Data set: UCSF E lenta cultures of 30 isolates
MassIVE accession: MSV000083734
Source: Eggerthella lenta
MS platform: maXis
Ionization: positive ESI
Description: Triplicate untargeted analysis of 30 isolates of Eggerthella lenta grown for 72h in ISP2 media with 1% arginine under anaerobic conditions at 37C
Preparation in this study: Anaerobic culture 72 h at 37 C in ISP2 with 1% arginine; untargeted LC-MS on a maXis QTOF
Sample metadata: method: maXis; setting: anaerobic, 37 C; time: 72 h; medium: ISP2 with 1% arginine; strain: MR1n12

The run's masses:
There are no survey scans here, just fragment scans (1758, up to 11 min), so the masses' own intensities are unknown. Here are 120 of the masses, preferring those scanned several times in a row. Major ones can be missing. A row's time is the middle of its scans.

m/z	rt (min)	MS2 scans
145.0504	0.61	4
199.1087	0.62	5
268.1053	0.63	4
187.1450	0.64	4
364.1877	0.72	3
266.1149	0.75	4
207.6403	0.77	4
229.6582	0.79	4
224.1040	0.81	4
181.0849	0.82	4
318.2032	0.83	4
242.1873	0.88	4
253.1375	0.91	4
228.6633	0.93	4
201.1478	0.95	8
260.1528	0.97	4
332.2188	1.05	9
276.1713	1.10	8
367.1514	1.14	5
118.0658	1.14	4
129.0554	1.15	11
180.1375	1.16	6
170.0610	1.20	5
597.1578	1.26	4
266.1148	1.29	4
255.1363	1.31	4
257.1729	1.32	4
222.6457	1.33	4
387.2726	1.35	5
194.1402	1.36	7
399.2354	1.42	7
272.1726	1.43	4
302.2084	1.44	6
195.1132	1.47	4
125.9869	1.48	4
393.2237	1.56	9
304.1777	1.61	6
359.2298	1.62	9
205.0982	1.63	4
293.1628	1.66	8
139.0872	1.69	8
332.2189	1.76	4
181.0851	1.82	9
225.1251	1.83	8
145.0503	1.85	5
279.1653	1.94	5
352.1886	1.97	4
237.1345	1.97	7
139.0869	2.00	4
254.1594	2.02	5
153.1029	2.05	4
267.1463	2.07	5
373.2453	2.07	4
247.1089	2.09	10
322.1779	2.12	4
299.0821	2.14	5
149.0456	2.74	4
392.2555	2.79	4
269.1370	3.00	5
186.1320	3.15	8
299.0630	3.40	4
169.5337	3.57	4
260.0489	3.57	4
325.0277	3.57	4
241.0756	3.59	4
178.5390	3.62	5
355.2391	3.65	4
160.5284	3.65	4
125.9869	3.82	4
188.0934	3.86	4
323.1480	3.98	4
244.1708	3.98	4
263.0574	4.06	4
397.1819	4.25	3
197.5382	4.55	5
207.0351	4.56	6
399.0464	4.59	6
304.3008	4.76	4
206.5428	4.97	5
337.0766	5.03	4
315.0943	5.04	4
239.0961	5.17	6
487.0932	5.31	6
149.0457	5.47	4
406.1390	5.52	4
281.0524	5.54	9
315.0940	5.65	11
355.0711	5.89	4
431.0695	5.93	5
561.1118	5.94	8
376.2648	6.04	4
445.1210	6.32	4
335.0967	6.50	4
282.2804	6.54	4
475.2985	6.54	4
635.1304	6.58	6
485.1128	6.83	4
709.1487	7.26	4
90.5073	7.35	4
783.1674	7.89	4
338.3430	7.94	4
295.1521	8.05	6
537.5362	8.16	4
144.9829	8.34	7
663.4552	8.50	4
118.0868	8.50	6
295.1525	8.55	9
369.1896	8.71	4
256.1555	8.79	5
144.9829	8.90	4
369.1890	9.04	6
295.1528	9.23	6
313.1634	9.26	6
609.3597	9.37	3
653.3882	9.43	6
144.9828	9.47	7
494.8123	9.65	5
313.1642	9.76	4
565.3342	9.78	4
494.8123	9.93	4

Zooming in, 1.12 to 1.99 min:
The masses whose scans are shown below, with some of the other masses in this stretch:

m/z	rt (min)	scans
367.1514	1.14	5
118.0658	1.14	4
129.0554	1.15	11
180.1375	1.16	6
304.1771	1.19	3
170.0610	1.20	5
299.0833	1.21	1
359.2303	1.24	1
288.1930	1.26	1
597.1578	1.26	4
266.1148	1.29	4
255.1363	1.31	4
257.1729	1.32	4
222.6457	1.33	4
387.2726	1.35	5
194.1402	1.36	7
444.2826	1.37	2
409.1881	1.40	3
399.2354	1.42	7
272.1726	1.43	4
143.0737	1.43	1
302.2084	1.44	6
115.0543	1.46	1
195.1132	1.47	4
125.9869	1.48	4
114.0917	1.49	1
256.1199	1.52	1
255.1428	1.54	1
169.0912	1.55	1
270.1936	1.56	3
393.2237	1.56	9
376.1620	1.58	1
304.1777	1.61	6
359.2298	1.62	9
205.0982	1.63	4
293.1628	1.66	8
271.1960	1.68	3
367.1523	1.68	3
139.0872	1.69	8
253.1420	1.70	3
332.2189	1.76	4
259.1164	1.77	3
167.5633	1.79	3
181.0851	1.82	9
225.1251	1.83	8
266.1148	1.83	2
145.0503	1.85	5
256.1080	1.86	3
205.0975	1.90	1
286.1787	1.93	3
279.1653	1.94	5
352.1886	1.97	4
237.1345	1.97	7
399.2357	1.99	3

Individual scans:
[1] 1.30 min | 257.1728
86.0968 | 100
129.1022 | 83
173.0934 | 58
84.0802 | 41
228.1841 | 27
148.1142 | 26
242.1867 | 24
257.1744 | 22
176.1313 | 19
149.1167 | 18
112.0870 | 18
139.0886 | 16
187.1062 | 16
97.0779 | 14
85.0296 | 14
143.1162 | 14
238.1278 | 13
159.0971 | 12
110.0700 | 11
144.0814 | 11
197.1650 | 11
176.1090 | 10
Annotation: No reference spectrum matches. Formula: undetermined. Small ions: 149.1167 C7H17O3+, 86.0968 C5H12N+, 84.0802 C5H10N+.

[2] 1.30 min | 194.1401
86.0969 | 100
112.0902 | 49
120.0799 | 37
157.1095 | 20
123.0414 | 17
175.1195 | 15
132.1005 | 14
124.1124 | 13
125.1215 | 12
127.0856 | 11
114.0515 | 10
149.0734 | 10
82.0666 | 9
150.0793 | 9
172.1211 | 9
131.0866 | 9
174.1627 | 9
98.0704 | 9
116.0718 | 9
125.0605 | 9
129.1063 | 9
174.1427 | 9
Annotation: Best ion formula, uncertain: C9H16N5+. This scan alone may not settle the call.

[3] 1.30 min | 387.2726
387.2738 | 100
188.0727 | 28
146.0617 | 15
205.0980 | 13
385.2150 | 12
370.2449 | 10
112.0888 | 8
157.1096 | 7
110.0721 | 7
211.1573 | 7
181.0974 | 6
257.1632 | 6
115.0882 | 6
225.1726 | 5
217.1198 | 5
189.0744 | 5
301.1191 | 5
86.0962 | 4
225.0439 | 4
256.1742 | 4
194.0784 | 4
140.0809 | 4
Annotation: C17H35N6O4+; most likely C17H34N6O4 as [M+H]+. No structure assigned. Estimated probability 0.88. Likely class: Polypeptides.
Fragment ions:
86.0962: C5H12N+
110.0721: C5H8N3+
157.1096: C6H13N4O+
181.0974: C9H13N2O2+
205.0980: C11H13N2O2+
217.1198: C9H17N2O4+ loss of C8H18N4
370.2449: C17H32N5O4+ loss of NH3
387.2738: C17H35N6O4+ precursor

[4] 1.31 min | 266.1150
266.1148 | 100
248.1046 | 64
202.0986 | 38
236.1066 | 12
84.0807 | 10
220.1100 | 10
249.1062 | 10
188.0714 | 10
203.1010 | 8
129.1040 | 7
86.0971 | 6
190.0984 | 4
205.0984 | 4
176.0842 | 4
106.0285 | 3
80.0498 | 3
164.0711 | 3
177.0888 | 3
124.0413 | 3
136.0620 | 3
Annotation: C12H16N3O4+; most likely C12H15N3O4 as [M+H]+. No structure assigned. Estimated probability 0.87.
Fragment ions:
80.0498: C5H6N+ loss of C7H10N2O4
84.0807: C5H10N+ loss of C7H6N2O4
86.0971: C5H12N+ loss of C7H4N2O4
106.0285: C6H4NO+ loss of C6H12N2O3
164.0711: C9H10NO2+ loss of C3H6N2O2
188.0714: C11H10NO2+ loss of CH6N2O2
190.0984: C10H12N3O+ loss of C2H4O3
202.0986: C11H12N3O+ loss of CH2O2 + H2O
205.0984: C11H13N2O2+ loss of CH3NO2
248.1046: C12H14N3O3+ loss of H2O
266.1148: C12H16N3O4+ precursor

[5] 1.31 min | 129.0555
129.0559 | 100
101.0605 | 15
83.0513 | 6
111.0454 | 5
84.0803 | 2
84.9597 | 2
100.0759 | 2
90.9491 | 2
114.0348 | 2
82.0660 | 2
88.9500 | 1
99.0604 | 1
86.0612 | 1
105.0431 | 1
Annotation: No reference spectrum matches. Formula: undetermined. Losses from the precursor: H2O to 111.0454, CO to 101.0605. Small ions: 101.0605 C5H9O2+.

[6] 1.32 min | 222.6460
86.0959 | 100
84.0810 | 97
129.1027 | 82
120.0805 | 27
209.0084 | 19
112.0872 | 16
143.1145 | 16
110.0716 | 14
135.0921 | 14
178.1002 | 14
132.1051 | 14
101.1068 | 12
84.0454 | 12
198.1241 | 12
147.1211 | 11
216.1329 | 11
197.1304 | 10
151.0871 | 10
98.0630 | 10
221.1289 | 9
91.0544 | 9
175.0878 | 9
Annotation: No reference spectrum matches. Formula: undetermined.

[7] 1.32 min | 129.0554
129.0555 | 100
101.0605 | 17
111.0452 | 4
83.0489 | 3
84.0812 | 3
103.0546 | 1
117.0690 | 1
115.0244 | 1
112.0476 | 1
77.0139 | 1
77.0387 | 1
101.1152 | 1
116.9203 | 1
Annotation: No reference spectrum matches. Formula: undetermined. Losses from the precursor: H2O to 111.0452, CO to 101.0605, CH2O2 to 83.0489. Small ions: 111.0452 C6H7O2+, 101.0605 C5H9O2+, 77.0387 C6H5+.

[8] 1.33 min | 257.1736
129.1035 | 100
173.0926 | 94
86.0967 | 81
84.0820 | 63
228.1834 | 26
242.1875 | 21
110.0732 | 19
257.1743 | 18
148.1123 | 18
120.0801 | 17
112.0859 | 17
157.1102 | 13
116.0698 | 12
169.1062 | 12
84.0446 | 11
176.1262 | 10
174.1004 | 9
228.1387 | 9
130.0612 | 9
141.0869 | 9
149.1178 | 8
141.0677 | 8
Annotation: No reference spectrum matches. Formula: undetermined. Small ions: 148.1123 C10H14N+, 86.0967 C5H12N+.

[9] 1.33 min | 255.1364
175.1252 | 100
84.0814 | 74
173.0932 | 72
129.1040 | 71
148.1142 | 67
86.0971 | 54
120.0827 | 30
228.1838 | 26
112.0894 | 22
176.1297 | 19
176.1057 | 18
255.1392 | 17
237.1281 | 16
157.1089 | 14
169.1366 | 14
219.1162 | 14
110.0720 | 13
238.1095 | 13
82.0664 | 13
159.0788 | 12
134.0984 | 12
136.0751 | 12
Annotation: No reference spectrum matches. Formula: undetermined. Losses from the precursor: NH3 to 238.1095, 2 H2O to 219.1162, C3H2O3 to 169.1366. Small ions: 86.0971 C5H12N+, 84.0814 C5H10N+.

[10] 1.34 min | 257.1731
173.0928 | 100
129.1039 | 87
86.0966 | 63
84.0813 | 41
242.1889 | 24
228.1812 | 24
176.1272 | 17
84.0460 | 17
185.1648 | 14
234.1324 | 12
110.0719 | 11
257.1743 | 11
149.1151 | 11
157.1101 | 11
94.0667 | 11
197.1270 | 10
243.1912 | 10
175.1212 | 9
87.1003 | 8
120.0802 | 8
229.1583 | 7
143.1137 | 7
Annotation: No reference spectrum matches. Formula: undetermined. Small ions: 120.0802 C8H10N+, 86.0966 C5H12N+, 84.0813 C5H10N+.

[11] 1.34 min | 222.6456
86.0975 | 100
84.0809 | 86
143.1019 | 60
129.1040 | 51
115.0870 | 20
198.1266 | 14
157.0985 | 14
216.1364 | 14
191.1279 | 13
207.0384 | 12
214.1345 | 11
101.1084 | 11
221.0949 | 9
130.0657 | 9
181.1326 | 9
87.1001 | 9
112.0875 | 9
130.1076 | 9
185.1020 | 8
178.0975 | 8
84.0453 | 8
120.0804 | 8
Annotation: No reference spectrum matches. Formula: undetermined.

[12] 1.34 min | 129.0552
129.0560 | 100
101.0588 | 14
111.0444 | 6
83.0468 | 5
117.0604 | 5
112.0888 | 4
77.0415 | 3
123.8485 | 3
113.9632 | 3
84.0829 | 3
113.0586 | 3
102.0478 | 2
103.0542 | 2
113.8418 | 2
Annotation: The ion is C6H9O3+. This scan alone may not settle the call.

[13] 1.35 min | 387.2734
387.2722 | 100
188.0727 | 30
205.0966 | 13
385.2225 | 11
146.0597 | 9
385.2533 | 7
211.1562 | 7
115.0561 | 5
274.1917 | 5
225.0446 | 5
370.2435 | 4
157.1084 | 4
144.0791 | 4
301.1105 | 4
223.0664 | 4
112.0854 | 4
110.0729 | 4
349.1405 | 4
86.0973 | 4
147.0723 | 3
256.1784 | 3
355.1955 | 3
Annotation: The ion is C17H35N6O4+. This scan alone may not settle the call.

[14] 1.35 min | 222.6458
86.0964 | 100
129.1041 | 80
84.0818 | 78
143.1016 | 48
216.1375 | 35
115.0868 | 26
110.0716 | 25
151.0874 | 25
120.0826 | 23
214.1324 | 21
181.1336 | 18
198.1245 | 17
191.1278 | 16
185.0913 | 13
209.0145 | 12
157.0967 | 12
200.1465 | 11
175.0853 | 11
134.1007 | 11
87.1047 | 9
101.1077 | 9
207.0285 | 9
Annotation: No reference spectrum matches. Formula: undetermined.

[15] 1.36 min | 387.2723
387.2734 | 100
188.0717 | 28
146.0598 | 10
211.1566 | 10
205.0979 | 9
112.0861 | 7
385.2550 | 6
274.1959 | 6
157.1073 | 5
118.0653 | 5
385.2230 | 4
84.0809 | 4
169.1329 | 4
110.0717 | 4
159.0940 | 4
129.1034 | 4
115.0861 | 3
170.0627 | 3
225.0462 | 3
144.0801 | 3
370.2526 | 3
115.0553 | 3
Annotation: C17H35N6O4+; most likely C17H34N6O4 as [M+H]+. No structure assigned. Estimated probability 0.88. Likely class: Polypeptides.
Fragment ions:
84.0809: C5H10N+
110.0717: C5H8N3+
112.0861: C5H10N3+
115.0553: C9H7+
115.0861: C5H11N2O+
118.0653: C8H8N+
129.1034: C6H13N2O+
144.0801: C10H10N+
146.0598: C9H8NO+
188.0717: C11H10NO2+
205.0979: C11H13N2O2+
211.1566: C10H19N4O+ loss of C7H16N2O3
387.2734: C17H35N6O4+ precursor

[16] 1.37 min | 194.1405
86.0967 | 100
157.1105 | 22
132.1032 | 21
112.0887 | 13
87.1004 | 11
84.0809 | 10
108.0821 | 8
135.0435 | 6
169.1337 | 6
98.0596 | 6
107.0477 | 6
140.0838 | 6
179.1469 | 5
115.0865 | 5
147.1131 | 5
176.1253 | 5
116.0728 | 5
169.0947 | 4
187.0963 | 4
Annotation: Best ion formula, uncertain: C8H20NO4+. This scan alone may not settle the call. Estimated probability 0.80.
Fragment ions:
84.0809: C5H10N+
86.0967: C5H12N+ loss of C3H8O4
98.0596: C5H8NO+

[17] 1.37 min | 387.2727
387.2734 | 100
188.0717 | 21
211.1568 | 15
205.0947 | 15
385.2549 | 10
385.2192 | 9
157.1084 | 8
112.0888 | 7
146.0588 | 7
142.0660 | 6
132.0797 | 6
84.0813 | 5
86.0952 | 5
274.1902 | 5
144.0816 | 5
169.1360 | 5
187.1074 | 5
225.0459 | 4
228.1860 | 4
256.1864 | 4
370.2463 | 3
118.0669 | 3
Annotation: C17H35N6O4+; most likely C17H34N6O4 as [M+H]+. No structure assigned. Estimated probability 0.87.
Fragment ions:
84.0813: C5H10N+
142.0660: C10H8N+
144.0816: C10H10N+
146.0588: C7H6N4+•
157.1084: C6H13N4O+
187.1074: C8H15N2O3+
188.0717: C11H10NO2+
205.0947: C6H13N4O4+ loss of C11H22N2
370.2463: C17H32N5O4+ loss of NH3
387.2734: C17H35N6O4+ precursor

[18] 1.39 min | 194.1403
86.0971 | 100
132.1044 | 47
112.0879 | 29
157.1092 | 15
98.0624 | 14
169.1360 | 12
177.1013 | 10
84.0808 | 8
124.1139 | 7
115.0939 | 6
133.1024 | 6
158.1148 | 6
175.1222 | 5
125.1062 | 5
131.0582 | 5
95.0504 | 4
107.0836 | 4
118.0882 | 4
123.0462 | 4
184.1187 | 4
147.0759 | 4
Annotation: Best ion formula, uncertain: C8H20NO4+. This scan alone may not settle the call. Estimated probability 0.81.
Fragment ions:
84.0808: C5H10N+
86.0971: C5H12N+ loss of C3H8O4

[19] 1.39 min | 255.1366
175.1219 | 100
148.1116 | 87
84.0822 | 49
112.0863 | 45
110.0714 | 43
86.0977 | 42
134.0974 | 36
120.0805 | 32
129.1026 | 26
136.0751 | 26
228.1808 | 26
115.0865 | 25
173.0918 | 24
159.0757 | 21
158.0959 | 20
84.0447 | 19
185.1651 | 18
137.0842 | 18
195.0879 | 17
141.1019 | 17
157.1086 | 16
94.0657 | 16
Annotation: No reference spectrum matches. Formula: undetermined. Small ions: 148.1116 C10H14N+, 134.0974 C9H12N+, 120.0805 C8H10N+, 94.0657 C6H8N+.

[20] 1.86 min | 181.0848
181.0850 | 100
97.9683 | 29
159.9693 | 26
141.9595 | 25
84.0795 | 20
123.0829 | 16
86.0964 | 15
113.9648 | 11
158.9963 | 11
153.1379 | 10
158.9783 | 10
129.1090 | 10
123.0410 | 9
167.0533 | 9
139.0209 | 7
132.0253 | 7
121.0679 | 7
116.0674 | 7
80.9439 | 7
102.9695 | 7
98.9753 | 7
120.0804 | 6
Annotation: Likely inorganic or metal-containing ion. This scan alone may not settle the call. Estimated probability 0.77.

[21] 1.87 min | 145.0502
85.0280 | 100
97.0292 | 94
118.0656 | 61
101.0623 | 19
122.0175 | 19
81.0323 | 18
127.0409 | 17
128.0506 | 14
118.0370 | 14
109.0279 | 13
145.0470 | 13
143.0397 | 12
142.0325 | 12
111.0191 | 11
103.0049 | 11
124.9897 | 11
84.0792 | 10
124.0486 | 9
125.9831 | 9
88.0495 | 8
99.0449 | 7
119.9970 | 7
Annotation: The ion is C6H9O4+. This scan alone may not settle the call.

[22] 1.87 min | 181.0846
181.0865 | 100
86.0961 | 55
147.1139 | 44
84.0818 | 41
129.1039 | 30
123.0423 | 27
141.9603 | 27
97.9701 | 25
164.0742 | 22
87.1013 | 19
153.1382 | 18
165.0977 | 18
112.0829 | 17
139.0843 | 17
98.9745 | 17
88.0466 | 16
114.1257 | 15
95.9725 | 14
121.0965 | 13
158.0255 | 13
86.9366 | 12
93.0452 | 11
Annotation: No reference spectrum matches. Formula: undetermined.

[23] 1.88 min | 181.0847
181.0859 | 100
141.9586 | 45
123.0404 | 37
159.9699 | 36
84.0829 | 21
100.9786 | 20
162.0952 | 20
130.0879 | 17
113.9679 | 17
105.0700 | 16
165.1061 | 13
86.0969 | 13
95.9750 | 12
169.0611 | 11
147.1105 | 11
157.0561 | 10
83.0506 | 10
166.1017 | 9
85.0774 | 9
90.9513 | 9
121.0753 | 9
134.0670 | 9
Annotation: Likely inorganic or metal-containing ion. This scan alone may not settle the call. Estimated probability 0.78.

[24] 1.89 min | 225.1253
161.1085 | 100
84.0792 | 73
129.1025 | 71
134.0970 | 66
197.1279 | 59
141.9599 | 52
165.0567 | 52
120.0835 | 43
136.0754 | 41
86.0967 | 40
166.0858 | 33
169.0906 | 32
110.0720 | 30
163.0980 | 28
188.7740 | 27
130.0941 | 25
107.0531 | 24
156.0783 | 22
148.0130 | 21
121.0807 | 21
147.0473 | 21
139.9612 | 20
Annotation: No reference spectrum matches. Formula: undetermined. Losses from the precursor: CH2O2 + H2O to 161.1085. Small ions: 134.0970 C9H12N+, 86.0967 C5H12N+.

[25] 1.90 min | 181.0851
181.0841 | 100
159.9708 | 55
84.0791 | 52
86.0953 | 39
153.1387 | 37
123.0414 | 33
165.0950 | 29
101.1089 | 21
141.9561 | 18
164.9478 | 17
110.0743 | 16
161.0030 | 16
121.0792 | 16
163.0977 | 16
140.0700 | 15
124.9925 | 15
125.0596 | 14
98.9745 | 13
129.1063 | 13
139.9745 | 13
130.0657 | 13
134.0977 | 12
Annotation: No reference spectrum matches. Formula: undetermined. Small ions: 130.0657 C9H8N+.

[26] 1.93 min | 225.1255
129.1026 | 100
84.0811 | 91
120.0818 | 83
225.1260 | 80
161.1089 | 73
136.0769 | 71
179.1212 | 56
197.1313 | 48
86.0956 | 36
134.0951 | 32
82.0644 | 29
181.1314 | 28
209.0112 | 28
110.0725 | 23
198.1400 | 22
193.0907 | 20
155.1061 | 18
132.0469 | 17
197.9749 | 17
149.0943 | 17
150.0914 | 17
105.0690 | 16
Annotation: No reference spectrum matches. Formula: undetermined. Losses from the precursor: CO to 197.1313, CH2O2 + H2O to 161.1089. Small ions: 136.0769 C8H10NO+, 120.0818 C8H10N+, 86.0956 C5H12N+, 84.0811 C5H10N+.

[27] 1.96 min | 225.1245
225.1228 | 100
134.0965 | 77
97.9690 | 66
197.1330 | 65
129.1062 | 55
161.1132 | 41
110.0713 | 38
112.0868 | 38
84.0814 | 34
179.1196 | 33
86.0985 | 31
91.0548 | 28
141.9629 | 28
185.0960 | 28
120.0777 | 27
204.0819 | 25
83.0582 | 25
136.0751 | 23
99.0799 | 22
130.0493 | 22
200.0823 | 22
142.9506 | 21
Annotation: Best ion formula, uncertain: C11H17N2O3+.

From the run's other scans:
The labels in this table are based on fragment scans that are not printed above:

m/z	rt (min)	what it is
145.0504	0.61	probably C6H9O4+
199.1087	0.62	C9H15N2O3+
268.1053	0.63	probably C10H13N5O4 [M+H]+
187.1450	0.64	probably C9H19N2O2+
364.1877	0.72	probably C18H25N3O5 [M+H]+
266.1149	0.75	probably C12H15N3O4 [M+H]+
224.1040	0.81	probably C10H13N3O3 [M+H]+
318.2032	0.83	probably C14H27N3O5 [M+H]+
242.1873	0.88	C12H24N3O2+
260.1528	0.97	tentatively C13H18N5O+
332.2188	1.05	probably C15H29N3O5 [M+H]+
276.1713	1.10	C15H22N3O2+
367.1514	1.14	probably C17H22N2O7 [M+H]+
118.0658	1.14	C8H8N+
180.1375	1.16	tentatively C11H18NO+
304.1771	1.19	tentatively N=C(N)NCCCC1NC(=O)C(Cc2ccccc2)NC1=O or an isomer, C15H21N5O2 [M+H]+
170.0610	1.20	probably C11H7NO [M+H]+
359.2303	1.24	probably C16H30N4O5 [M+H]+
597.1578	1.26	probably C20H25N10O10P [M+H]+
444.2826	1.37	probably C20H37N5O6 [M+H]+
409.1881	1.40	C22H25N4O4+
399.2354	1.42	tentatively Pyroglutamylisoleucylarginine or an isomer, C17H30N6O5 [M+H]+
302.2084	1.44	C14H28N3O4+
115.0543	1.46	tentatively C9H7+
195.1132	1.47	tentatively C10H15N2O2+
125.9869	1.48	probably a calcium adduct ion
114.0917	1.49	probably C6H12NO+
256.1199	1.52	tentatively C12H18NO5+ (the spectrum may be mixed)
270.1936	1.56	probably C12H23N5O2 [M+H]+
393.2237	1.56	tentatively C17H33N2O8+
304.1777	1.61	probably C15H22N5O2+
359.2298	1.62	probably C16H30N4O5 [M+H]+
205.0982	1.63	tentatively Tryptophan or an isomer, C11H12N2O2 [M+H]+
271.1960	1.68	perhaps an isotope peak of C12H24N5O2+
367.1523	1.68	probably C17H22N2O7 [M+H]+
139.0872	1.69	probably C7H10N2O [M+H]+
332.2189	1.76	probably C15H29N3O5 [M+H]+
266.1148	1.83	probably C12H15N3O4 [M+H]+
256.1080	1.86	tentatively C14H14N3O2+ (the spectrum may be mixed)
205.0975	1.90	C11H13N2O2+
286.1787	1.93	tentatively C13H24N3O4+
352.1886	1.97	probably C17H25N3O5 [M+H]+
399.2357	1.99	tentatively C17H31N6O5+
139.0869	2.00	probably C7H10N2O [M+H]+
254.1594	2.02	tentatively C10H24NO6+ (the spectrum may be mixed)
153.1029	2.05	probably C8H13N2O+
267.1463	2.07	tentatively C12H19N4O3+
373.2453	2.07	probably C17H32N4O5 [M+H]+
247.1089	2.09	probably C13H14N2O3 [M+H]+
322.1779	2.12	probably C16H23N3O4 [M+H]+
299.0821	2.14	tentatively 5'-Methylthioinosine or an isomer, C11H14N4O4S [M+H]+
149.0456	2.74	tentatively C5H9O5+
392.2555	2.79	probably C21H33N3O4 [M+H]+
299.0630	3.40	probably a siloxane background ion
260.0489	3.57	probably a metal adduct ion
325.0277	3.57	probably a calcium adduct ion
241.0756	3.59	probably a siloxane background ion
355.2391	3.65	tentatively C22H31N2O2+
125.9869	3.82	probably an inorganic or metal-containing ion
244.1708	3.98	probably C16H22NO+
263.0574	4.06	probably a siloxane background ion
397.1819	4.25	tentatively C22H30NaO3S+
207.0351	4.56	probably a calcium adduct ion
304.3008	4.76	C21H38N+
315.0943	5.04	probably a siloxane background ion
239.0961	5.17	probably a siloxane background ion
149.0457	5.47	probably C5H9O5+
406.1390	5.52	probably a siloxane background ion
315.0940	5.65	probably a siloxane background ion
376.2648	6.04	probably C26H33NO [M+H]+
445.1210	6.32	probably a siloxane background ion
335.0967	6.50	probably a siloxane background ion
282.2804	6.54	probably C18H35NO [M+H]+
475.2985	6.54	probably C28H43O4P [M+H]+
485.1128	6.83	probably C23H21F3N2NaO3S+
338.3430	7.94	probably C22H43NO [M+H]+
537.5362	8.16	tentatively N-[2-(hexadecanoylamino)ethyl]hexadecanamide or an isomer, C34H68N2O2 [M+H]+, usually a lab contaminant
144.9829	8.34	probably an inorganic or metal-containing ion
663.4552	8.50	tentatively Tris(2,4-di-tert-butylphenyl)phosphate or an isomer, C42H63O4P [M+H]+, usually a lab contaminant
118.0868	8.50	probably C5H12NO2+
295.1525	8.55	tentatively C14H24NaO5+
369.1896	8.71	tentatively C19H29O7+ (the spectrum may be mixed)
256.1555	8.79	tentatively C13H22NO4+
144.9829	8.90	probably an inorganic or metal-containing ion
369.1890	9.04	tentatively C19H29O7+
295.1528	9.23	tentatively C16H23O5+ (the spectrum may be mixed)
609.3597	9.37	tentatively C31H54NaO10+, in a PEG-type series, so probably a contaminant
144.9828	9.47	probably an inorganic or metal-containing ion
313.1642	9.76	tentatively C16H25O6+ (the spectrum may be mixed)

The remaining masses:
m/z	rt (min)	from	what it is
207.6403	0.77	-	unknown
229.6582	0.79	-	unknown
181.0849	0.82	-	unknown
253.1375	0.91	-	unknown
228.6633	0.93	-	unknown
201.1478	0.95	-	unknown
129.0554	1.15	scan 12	probably C6H9O3+
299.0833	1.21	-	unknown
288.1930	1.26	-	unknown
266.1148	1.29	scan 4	probably C12H15N3O4 [M+H]+
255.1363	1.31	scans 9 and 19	unknown
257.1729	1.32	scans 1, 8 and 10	unknown
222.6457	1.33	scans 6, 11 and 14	unknown
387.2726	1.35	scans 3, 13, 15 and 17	probably C17H34N6O4 [M+H]+
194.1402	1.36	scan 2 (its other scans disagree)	tentatively C9H16N5+
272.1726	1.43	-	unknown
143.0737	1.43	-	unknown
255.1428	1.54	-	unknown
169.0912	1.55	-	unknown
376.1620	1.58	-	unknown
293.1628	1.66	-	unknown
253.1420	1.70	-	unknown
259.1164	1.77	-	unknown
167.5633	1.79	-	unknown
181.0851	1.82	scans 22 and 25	unknown
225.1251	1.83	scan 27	tentatively C11H17N2O3+
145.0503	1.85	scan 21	probably C6H9O4+
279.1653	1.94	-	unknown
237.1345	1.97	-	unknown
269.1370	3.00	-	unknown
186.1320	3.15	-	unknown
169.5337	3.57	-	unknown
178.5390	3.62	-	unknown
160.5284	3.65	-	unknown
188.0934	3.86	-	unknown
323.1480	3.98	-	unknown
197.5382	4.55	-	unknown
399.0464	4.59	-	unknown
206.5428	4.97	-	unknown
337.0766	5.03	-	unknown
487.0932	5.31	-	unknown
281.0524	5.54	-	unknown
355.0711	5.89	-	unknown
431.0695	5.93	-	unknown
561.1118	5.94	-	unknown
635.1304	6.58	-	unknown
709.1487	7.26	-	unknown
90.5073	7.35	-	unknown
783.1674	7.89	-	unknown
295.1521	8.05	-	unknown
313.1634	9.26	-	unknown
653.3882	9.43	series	probably a PEG-type polymer or detergent, one of a series with steps of C2H4O
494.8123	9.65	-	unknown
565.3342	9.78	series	probably a PEG-type polymer or detergent, one of a series with steps of C2H4O
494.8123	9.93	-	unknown